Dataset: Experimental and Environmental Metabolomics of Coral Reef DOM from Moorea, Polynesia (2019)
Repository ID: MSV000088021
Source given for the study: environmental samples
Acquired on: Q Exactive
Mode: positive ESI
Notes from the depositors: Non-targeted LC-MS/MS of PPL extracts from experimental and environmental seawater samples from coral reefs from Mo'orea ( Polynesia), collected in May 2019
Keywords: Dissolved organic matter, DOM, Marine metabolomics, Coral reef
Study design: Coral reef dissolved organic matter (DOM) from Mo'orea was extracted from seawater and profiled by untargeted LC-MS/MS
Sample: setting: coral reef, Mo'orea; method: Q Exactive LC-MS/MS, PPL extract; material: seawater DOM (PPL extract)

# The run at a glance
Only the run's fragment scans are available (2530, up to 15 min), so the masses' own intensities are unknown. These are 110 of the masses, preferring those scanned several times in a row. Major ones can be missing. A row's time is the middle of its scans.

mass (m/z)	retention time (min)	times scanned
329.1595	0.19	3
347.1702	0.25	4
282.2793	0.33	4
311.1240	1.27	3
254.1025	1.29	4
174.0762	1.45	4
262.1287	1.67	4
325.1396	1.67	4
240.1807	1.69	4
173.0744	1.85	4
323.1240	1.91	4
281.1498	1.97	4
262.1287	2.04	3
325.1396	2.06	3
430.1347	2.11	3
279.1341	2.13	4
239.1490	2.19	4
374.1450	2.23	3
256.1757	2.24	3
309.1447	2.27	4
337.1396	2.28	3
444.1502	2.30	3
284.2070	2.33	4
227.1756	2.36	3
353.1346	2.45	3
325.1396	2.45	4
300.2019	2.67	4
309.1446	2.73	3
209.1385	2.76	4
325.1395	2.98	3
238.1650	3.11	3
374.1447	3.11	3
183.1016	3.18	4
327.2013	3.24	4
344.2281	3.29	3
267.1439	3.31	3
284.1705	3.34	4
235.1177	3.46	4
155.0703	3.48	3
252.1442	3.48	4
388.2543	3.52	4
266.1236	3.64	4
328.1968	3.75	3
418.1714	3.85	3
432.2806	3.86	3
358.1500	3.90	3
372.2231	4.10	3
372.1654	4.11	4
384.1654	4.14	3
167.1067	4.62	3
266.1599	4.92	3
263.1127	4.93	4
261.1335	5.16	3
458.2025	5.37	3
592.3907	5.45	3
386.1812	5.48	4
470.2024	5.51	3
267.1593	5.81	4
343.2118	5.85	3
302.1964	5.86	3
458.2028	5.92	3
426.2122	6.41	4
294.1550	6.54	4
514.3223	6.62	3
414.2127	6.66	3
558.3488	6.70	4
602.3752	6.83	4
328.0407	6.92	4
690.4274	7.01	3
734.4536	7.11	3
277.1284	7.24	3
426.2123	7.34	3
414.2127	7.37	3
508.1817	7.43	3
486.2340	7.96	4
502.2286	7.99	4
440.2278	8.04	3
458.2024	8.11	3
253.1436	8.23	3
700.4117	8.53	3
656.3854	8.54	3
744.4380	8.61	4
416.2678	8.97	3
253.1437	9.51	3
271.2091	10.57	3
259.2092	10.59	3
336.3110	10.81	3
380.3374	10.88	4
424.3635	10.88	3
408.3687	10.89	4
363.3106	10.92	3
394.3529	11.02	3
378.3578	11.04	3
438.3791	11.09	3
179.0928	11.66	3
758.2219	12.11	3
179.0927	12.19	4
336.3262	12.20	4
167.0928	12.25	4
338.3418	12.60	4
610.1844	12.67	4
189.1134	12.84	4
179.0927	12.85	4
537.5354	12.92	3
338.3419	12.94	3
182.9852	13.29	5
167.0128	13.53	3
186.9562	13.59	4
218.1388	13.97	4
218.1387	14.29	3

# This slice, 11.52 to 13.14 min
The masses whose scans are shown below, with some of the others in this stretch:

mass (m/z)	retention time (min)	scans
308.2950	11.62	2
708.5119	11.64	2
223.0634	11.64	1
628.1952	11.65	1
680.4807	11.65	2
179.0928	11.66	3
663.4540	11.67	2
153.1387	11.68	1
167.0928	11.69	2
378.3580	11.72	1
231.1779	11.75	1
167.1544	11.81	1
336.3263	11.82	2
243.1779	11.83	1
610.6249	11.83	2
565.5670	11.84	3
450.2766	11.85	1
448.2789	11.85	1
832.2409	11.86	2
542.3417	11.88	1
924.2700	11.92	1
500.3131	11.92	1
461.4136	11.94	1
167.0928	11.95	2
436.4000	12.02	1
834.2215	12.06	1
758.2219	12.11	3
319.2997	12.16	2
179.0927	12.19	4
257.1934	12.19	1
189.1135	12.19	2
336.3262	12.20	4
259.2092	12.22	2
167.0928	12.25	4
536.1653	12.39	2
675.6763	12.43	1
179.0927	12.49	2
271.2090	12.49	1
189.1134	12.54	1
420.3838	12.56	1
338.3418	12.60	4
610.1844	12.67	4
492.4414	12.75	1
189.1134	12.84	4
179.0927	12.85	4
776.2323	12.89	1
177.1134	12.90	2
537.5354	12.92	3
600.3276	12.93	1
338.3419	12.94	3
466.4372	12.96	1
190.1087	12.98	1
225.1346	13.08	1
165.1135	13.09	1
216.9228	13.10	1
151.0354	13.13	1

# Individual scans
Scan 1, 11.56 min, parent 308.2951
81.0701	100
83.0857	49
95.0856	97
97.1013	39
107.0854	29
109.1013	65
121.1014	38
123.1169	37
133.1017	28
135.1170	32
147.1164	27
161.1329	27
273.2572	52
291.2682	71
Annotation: Tentatively the lipid FA 20:2 amide (C20H37NO, [M+H]+). Estimated probability 0.50.
Peak formulas, by exact mass:
- 81.0701 C6H9+
- 83.0857 C6H11+
- 95.0856 C7H11+
- 97.1013 C7H13+
- 107.0854 C8H11+
- 109.1013 C8H13+
- 121.1014 C9H13+
- 123.1169 C9H15+
- 133.1017 C10H13+
- 135.1170 C10H15+
- 147.1164 C11H15+
- 161.1329 C12H17+
- 273.2572 C20H33+ (loss of H2O + NH3)
- 291.2682 C20H35O+ (loss of NH3)

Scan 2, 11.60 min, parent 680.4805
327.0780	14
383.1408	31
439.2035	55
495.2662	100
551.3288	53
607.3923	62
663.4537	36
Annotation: Likely Tris(2,4-di-tert-butylphenyl)phosphate, CC(C)(C)c1ccc(OP(=O)(Oc2ccc(C(C)(C)C)cc2C(C)(C)C)Oc2ccc(C(C)(C)C)cc2C(C)(C)C)c(C(C)(C)C)c1 (C42H63O4P, [M+NH4]+). Estimated probability 0.84. Class: Organic phosphoric acids and derivatives.
Peak formulas, by exact mass:
- 327.0780 C18H16O4P+
- 383.1408 C22H24O4P+
- 439.2035 C26H32O4P+
- 495.2662 C30H40O4P+
- 551.3288 C34H48O4P+
- 607.3923 C38H56O4P+ (loss of C4H11N)
- 663.4537 C42H64O4P+ (loss of NH3)
Structure candidates for C42H63O4P [M+NH4]+, most likely first:
- Tris(2,4-di-tert-butylphenyl)phosphate, CC(C)(C)c1ccc(OP(=O)(Oc2ccc(C(C)(C)C)cc2C(C)(C)C)Oc2ccc(C(C)(C)C)cc2C(C)(C)C)c(C(C)(C)C)c1: 0.84
- something else: 0.16

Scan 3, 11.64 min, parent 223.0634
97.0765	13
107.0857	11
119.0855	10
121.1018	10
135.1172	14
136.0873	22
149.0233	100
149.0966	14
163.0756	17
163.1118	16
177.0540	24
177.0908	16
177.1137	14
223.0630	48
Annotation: Fragments with one fitting formula: 136.0873 C7H10N3+, 119.0855 C9H11+, 107.0857 C8H11+, 97.0765 C5H9N2+. No confident formula. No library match.

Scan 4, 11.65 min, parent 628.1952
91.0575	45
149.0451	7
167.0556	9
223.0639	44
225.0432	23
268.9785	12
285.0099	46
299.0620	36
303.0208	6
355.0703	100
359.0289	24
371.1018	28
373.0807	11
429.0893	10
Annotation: Reads as siloxane background ion. Estimated probability 0.95.

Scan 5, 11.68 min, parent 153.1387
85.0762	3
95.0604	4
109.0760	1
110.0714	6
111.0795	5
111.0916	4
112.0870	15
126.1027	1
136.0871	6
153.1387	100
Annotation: Best ion formula, uncertain: C9H17N2+. This spectrum alone may not be enough to confirm it.

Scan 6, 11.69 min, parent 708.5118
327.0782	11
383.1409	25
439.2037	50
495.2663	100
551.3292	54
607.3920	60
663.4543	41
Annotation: Reads as siloxane background ion. A better scan would help confirm this. Estimated probability 0.93.

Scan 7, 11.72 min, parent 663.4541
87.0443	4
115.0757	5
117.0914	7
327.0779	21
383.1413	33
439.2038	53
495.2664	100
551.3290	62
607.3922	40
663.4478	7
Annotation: Appears at about the same time as scan 2, and the two masses fit one molecule, C42H63O4P, as [M+NH4]+ there and [M+H]+ here. Level 2: Tris(2,4-di-tert-butylphenyl)phosphate | C42H63O4P | [M+H]+ | CC(C)(C)c1ccc(OP(=O)(Oc2ccc(C(C)(C)C)cc2C(C)(C)C)Oc2ccc(C(C)(C)C)cc2C(C)(C)C)c(C(C)(C)C)c1.
Peak formulas, by exact mass:
- 383.1413 C22H24O4P+
- 439.2038 C26H32O4P+
- 495.2664 C30H40O4P+
- 551.3290 C34H48O4P+
- 607.3922 C38H56O4P+ (loss of C4H8)
- 663.4478 precursor

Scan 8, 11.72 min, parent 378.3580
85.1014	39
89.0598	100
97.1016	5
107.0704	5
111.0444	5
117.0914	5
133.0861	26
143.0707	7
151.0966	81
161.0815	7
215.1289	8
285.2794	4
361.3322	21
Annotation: Tentatively 2-[2-(2-pentadecoxyethoxy)ethoxy]ethanol, CCCCCCCCCCCCCCCOCCOCCOCCO or a related isomer (C21H44O4, [M+NH4]+). Estimated probability 0.65. Class: Organooxygen compounds.
Peak formulas, by exact mass:
- 85.1014 C6H13+
- 97.1016 C7H13+
- 107.0704 C4H11O3+
- 117.0914 C6H13O2+
- 151.0966 C6H15O4+
- 285.2794 C18H37O2+
- 361.3322 C21H45O4+ (loss of NH3)

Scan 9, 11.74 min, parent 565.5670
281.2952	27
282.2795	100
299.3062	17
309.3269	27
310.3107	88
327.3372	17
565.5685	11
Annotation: Likely N-[2-(hexadecanoylamino)ethyl]octadecanamide, CCCCCCCCCCCCCCCCCC(=O)NCCNC(=O)CCCCCCCCCCCCCCC or a close isomer (C36H72N2O2, [M+H]+). Estimated probability 0.73. Class: Fatty Acyls.
Peak formulas, by exact mass:
- 281.2952 C18H37N2+
- 282.2795 C18H36NO+
- 299.3062 C18H39N2O+
- 309.3269 C20H41N2+
- 310.3107 C20H40NO+
- 327.3372 C20H43N2O+
- 565.5685 precursor

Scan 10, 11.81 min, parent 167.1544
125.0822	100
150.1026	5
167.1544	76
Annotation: No confident formula. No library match.

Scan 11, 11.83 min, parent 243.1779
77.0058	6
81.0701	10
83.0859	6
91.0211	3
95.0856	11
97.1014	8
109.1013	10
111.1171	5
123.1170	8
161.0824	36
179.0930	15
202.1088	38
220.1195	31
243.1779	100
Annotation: Best ion formula, uncertain: C14H27OS+. A better scan would help confirm this.

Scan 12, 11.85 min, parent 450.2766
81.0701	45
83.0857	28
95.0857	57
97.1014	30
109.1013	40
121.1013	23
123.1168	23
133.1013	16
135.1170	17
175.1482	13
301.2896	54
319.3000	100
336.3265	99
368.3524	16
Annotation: Fragments with one fitting formula: 135.1170 C10H15+, 133.1013 C10H13+, 123.1168 C9H15+, 121.1013 C9H13+, 109.1013 C8H13+, 97.1014 C7H13+, 95.0857 C7H11+, 83.0857 C6H11+, 81.0701 C6H9+. No confident formula. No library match.

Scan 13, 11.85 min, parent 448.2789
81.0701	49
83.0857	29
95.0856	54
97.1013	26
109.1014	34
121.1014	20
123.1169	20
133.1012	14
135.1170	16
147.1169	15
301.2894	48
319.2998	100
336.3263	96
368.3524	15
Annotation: Fragments with one fitting formula: 147.1169 C11H15+, 135.1170 C10H15+, 133.1012 C10H13+, 123.1169 C9H15+, 121.1014 C9H13+, 109.1014 C8H13+, 97.1013 C7H13+, 95.0856 C7H11+, 83.0857 C6H11+, 81.0701 C6H9+. No confident formula. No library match.

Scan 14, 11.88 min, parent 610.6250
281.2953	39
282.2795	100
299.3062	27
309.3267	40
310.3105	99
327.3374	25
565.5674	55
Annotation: Best ion formula, uncertain: C38H80N3O2+. This ion alone may not settle the call. Estimated probability 0.72.
Peak formulas, by exact mass:
- 281.2953 C18H37N2+
- 282.2795 C18H36NO+
- 299.3062 C18H39N2O+
- 309.3267 C20H41N2+
- 310.3105 C20H40NO+
- 327.3374 C20H43N2O+
- 565.5674 C36H73N2O2+ (loss of C2H7N)

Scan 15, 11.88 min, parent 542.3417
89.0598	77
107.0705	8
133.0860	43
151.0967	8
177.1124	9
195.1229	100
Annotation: Fragments with one fitting formula: 151.0967 C6H15O4+, 133.0860 C6H13O3+, 107.0705 C4H11O3+, 89.0598 C4H9O2+. Often a marker: 133.0860 (polyethylene glycol unit), 89.0598 (polyethylene glycol unit); isomers are possible. No confident formula. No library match.

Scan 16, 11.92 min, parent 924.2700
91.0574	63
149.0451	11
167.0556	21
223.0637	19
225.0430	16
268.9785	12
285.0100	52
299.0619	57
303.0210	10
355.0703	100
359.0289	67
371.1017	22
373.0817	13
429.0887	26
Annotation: Reads as siloxane background ion. Estimated probability 0.95.

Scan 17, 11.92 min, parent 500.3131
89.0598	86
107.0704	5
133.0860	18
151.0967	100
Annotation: Fragments with one fitting formula: 151.0967 C6H15O4+, 133.0860 C6H13O3+, 89.0598 C4H9O2+. Often a marker: 133.0860 (polyethylene glycol unit), 89.0598 (polyethylene glycol unit); isomers are possible. No confident formula. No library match.

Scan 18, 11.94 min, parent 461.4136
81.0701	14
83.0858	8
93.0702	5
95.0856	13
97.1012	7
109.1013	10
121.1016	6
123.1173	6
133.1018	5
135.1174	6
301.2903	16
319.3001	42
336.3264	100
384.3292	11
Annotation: Fragments with one fitting formula: 135.1174 C10H15+, 123.1173 C9H15+, 121.1016 C9H13+, 109.1013 C8H13+, 97.1012 C7H13+, 95.0856 C7H11+, 83.0858 C6H11+, 81.0701 C6H9+. No confident formula. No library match.

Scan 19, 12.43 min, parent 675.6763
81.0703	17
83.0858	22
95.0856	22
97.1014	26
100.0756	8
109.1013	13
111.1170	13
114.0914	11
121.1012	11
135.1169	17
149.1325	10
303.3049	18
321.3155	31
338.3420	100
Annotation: Best ion formula, uncertain: C44H87N2O2+. Estimated probability 0.57.
Peak formulas, by exact mass:
- 81.0703 C6H9+
- 83.0858 C6H11+
- 95.0856 C7H11+
- 97.1014 C7H13+
- 100.0756 C5H10NO+
- 109.1013 C8H13+
- 111.1170 C8H15+
- 114.0914 C6H12NO+
- 121.1012 C9H13+
- 135.1169 C10H15+
- 149.1325 C11H17+
- 303.3049 C22H39+
- 321.3155 C22H41O+
- 338.3420 C22H44NO+

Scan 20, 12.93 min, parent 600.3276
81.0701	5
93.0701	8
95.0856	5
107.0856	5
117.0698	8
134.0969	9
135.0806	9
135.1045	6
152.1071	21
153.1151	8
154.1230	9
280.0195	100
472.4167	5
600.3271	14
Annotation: Fragments with one fitting formula: 154.1230 C9H16NO+, 152.1071 C9H14NO+, 135.0806 C9H11O+, 134.0969 C9H12N+, 117.0698 C9H9+, 107.0856 C8H11+, 93.0701 C7H9+, 81.0701 C6H9+. Formula candidates: C32H46N3O8+, score 0.15. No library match.

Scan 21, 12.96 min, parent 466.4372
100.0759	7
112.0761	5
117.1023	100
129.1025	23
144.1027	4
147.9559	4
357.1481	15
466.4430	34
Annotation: Formula candidates: C28H56N3O2+, score 0.79. Top candidate: [M+H]+ of C28H55N3O2. Under C28H56N3O2+: fragments: 144.1027 C7H14NO2+, 129.1025 C6H13N2O+, 117.1023 C5H13N2O+, 112.0761 C6H10NO+, 100.0759 C5H10NO+. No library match.

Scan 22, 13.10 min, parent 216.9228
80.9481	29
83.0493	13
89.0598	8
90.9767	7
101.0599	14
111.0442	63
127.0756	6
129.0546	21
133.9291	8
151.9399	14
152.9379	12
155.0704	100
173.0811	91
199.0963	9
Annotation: No confident formula. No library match.

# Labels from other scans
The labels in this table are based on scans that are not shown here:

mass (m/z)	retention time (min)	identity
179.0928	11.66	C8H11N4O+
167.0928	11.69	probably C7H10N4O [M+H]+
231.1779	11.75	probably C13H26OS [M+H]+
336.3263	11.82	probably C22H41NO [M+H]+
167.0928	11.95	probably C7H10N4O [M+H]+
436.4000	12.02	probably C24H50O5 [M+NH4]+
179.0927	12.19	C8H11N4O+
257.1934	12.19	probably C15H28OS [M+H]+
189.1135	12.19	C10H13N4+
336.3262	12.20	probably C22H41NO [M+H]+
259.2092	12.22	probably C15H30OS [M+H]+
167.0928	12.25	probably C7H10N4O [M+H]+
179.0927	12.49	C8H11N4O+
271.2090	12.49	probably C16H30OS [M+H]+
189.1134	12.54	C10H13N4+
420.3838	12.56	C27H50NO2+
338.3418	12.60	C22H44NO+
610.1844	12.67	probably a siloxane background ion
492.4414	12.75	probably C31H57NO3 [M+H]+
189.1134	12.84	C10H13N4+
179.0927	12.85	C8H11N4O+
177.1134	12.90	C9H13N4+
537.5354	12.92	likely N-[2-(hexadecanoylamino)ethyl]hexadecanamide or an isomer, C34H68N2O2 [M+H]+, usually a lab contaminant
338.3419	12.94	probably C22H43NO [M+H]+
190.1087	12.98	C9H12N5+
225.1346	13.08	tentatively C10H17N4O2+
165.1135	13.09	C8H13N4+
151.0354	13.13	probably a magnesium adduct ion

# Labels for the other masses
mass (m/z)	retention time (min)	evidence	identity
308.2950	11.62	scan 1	tentatively FA 20:2 amide, C20H37NO [M+H]+
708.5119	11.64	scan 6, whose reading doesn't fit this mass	unknown
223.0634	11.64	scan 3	unknown
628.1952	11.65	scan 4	probably a siloxane background ion
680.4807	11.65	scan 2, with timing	probably [M+NH4]+ of the molecule that gives 663.4540 (putatively Tris(2,4-di-tert-butylphenyl)phosphate), usually a lab contaminant
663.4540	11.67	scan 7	putatively Tris(2,4-di-tert-butylphenyl)phosphate, C42H63O4P [M+H]+, usually a lab contaminant
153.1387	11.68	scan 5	tentatively C9H17N2+
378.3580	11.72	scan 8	tentatively 2-[2-(2-pentadecoxyethoxy)ethoxy]ethanol or an isomer, C21H44O4 [M+NH4]+, usually a lab contaminant
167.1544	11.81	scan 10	unknown
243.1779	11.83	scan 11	tentatively C14H27OS+
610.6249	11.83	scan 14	tentatively C38H80N3O2+
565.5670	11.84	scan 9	likely N-[2-(hexadecanoylamino)ethyl]octadecanamide or an isomer, C36H72N2O2 [M+H]+, usually a lab contaminant
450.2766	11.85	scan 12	unknown
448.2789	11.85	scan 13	unknown
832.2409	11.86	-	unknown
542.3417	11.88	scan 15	unknown
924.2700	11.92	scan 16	probably a siloxane background ion
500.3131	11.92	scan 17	unknown
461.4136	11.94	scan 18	unknown
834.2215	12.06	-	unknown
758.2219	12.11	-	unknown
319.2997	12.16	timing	probably [M+H-NH3]+ of the molecule that gives 336.3262 (C22H41NO)
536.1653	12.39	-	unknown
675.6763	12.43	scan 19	tentatively C44H87N2O2+
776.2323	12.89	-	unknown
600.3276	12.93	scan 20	unknown
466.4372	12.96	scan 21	unknown
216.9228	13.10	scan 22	unknown

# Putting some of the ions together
- At 11.67 min, 2 masses probably come from one molecule, putatively Tris(2,4-di-tert-butylphenyl)phosphate (C42H63O4P), usually a lab contaminant: 663.4540 [M+H]+ and 680.4807 [M+NH4]+.
- At 12.20 min, 2 masses probably come from one molecule, C22H41NO: 336.3262 [M+H]+ and 319.2997 [M+H-NH3]+.